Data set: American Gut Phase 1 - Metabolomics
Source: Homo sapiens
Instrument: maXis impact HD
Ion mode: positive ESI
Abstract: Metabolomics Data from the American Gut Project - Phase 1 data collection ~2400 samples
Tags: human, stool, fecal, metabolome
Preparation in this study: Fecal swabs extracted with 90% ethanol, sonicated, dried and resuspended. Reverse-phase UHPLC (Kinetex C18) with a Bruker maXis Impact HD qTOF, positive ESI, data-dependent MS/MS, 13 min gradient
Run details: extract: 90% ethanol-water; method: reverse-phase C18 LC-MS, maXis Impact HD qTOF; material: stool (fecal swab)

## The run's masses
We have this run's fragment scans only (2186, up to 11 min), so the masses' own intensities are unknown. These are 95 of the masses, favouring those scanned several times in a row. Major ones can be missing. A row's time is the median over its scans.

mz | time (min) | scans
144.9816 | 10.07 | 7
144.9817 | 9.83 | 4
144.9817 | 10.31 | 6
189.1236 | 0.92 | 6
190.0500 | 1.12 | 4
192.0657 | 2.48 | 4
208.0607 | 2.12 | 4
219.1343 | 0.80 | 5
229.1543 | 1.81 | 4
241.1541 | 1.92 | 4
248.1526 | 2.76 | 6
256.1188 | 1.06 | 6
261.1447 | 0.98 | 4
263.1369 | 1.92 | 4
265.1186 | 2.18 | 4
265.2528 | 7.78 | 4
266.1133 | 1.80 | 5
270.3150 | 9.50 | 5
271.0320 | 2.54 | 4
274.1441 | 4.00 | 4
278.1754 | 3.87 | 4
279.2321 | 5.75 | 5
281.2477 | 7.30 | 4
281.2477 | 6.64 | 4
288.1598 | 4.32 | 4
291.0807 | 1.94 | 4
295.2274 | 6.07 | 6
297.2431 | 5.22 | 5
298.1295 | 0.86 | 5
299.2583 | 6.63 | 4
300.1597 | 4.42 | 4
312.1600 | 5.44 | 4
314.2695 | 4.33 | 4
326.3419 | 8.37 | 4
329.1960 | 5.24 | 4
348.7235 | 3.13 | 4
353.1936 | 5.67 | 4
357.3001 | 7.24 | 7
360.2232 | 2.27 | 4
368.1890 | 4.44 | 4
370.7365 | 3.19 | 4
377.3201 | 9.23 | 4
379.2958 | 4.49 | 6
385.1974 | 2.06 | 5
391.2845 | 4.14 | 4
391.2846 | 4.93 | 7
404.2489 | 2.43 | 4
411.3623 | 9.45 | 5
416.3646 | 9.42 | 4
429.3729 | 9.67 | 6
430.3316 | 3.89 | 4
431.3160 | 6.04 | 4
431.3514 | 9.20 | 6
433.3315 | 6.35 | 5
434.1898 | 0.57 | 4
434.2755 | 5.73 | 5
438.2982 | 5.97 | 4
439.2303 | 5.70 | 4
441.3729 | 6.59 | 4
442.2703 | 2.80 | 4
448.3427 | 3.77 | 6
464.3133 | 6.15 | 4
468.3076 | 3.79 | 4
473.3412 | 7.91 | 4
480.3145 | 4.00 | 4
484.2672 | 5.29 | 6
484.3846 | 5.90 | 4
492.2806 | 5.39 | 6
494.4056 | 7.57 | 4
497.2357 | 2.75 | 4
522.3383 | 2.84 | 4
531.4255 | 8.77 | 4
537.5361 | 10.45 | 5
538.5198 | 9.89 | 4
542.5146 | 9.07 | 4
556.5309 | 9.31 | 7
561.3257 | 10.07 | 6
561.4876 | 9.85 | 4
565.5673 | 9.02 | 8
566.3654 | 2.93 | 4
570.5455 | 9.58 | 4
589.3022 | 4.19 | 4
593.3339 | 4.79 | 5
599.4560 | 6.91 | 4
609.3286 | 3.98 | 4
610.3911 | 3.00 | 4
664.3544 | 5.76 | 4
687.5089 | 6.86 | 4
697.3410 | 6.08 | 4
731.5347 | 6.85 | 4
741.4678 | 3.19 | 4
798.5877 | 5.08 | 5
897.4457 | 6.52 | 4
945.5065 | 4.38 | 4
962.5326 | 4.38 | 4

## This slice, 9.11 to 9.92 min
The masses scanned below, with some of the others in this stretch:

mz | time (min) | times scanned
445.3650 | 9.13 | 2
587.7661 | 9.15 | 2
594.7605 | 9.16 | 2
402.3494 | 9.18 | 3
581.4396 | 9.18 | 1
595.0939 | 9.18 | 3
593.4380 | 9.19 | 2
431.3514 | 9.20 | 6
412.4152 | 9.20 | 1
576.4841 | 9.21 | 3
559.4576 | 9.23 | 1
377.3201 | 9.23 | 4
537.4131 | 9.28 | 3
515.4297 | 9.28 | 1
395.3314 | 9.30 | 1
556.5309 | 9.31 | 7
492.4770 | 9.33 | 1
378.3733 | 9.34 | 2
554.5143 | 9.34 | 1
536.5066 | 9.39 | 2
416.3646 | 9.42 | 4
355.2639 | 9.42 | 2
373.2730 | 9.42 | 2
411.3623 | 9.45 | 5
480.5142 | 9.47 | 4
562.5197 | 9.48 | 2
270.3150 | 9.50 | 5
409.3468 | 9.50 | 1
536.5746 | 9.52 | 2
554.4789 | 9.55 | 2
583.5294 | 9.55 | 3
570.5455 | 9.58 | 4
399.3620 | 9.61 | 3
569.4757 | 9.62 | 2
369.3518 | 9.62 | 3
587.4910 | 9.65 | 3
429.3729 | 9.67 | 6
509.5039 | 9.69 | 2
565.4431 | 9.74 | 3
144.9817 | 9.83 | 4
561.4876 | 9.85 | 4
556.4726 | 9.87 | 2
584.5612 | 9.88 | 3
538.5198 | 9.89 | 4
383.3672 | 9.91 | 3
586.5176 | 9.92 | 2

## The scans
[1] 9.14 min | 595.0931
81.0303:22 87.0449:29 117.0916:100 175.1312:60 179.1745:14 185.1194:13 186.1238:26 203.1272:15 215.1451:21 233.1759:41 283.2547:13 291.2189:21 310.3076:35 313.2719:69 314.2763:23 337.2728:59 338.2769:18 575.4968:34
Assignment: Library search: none. No confident formula. By mass alone: 117.0916 C6H13O2+.

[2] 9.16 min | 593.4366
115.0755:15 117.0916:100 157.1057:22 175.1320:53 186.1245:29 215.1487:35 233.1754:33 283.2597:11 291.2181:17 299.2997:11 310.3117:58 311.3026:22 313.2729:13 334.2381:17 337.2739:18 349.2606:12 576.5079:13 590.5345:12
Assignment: Probably HexCer 24:1;O3, C30H57NO9, as [M+NH4]+. A better scan would help confirm this. (p = 0.71).
Peak formulas, by exact mass:
313.2729 C19H37O3+
310.3117 C20H40NO+
233.1754 C12H25O4+
175.1320 C9H19O3+
117.0916 C6H13O2+
115.0755 C6H11O2+

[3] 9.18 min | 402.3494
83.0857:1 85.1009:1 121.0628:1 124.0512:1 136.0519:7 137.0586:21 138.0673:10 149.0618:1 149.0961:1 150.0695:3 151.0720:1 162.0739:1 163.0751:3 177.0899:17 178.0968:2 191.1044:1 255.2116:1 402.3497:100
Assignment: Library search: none. No confident formula. By mass alone: 149.0961 C10H13O+, 85.1009 C6H13+.

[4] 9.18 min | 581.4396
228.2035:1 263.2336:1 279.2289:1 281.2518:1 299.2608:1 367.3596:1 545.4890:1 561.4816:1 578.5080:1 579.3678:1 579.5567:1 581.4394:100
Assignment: The ion is C32H62NaO7+. This ion alone may not settle the call.

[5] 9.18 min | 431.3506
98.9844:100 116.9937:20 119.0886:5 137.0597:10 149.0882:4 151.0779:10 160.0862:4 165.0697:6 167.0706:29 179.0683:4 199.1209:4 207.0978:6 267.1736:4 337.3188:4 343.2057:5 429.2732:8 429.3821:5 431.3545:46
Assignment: Ion formula probably C28H47O3+. A better scan would help confirm this. Much of the strong signal is not assigned to this ion.

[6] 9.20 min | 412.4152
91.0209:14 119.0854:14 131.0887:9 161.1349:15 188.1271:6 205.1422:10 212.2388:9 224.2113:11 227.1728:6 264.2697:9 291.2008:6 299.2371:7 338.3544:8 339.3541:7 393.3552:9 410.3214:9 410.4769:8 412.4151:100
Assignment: Ion formula probably C26H54NO2+.

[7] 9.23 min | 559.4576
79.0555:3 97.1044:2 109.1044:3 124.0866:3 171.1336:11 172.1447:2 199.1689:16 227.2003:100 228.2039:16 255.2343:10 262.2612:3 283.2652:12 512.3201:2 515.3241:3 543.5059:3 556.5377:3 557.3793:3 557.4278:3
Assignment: Ion formula probably C32H63O7+. A better scan would help confirm this. (p = 0.90).
Peak formulas, by exact mass:
227.2003 C14H27O2+
199.1689 C12H23O2+
Candidates for C32H62O7 [M+H]+, with the chance of each:
CCCCCCCCCCCC(=O)OCCOCCOCCOCCOC(=O)CCCCCCCCCCC 0.11
CCOC(=O)C(COCCOCCOCC(CC(C)(C)C)(C(=O)OCC)C(C)(C)C)(CC(C)(C)C)C(C)(C)C 0.03
other 0.86

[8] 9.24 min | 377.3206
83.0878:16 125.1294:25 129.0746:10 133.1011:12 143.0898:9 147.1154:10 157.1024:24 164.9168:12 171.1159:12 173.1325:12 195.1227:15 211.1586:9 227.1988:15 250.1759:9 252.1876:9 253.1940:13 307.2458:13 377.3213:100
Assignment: The ion is C28H41+. A better scan would help confirm this.

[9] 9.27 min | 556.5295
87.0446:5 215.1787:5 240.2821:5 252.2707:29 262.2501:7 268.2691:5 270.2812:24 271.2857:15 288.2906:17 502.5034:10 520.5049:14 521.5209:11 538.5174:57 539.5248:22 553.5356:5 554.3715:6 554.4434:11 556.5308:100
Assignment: The ion is C34H70NO4+.

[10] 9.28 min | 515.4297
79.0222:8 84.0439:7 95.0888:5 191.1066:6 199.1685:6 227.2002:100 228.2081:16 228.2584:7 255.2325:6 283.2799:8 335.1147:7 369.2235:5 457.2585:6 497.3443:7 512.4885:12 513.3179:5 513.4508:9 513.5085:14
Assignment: Ion formula probably C30H59O6+. (p = 0.55).
Peak formulas, by exact mass:
255.2325 C16H31O2+
227.2002 C14H27O2+
199.1685 C12H23O2+
191.1066 C12H15O2+
Candidates for C30H58O6 [M+H]+, with the chance of each:
2-[2-(2-dodecanoyloxyethoxy)ethoxy]ethyl dodecanoate, CCCCCCCCCCCC(=O)OCCOCCOCCOC(=O)CCCCCCCCCCC 0.10
other 0.90

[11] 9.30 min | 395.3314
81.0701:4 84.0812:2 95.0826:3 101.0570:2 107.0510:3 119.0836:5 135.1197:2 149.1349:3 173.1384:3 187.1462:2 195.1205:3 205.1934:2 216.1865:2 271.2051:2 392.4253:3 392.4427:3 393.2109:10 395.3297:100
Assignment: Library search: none. No confident formula. By mass alone: 84.0812 C5H10N+, 81.0701 C6H9+. Often a marker: 84.0812 (lysine or pipecolate immonium); isomers are possible.

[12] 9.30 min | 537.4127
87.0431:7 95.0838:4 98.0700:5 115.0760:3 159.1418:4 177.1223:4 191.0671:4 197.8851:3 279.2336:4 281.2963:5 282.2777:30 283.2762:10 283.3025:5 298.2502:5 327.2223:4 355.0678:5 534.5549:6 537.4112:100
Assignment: Ion formula probably C30H58NaO6+. This ion alone may not settle the call.

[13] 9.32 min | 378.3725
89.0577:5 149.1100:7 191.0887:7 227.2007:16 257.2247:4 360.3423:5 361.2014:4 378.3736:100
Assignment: Ion formula probably C25H48NO+. A better scan would help confirm this.

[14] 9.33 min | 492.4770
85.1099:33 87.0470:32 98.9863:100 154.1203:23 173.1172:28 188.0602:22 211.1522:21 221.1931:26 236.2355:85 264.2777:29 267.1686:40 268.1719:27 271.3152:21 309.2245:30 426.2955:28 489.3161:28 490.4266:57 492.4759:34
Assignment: The ion is C32H62NO2+. A better scan would help confirm this. Much of the strong signal is not assigned to this ion.

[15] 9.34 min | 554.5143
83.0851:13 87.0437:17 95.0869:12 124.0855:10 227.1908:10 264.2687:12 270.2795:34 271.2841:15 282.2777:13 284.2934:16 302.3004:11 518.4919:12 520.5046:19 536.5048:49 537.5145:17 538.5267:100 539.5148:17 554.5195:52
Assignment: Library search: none. No confident formula. Neutral losses: H2O to 536.5048. By mass alone: 87.0437 C4H7O2+, 83.0851 C6H11+.

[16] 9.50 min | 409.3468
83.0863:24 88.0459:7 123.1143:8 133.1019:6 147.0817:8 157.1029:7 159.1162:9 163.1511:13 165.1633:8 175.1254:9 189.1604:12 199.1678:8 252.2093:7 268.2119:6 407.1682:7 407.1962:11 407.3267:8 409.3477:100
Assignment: Ion formula probably C29H45O+. This ion alone may not settle the call.

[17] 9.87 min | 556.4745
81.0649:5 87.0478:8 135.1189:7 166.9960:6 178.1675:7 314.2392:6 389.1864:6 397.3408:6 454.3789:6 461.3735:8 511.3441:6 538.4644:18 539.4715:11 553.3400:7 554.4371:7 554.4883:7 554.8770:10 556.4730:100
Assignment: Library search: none. No confident formula. Neutral losses: H2O to 538.4644.

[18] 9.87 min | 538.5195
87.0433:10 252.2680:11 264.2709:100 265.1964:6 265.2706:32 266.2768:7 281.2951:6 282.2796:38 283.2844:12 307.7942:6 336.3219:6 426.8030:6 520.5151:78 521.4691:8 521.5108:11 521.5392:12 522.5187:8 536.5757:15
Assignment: The ion is C34H68NO3+. A better scan would help confirm this.

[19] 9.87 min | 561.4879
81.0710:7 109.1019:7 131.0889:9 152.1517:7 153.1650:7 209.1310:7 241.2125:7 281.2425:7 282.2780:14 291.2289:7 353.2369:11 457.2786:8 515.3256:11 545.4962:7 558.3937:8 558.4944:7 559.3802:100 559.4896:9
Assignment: Ion formula probably C36H65O4+.

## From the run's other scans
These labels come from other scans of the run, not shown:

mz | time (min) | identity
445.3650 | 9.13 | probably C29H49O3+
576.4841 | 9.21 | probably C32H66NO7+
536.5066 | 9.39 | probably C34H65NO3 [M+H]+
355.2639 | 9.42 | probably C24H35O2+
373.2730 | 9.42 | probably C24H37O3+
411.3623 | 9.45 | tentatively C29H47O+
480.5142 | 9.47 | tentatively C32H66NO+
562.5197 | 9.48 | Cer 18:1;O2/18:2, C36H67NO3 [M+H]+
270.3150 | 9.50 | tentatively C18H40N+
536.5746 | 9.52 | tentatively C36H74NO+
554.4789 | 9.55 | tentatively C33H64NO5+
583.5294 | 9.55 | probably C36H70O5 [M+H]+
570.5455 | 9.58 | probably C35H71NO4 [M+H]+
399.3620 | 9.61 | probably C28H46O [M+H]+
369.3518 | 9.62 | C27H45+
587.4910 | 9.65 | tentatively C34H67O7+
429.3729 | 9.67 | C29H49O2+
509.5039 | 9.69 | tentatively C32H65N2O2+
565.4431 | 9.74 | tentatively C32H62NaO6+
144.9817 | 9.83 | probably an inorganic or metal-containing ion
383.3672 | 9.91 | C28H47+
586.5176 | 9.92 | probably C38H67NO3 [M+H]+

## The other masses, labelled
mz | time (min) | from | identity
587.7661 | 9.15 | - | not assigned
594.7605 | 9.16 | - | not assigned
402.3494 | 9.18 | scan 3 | not assigned
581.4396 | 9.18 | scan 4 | probably C32H62NaO7+
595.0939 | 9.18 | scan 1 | not assigned
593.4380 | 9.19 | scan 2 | likely HexCer 24:1;O3, C30H57NO9 [M+NH4]+
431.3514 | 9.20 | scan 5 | tentatively C28H47O3+ (the spectrum may be mixed)
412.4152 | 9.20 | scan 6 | tentatively C26H54NO2+
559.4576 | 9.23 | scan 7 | tentatively C32H63O7+
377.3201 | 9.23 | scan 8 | probably C28H41+
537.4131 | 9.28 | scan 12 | tentatively C30H58NaO6+
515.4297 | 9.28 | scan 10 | tentatively C30H59O6+
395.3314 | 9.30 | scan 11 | not assigned
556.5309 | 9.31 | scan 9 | probably C34H70NO4+
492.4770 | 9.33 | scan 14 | probably C32H62NO2+ (the spectrum may be mixed)
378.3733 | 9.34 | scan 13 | tentatively C25H48NO+
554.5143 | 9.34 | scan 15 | not assigned
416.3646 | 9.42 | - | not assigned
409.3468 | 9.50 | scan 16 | tentatively C29H45O+
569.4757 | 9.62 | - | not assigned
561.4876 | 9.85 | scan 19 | tentatively C36H65O4+
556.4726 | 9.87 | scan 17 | not assigned
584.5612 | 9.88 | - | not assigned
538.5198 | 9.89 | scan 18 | probably C34H68NO3+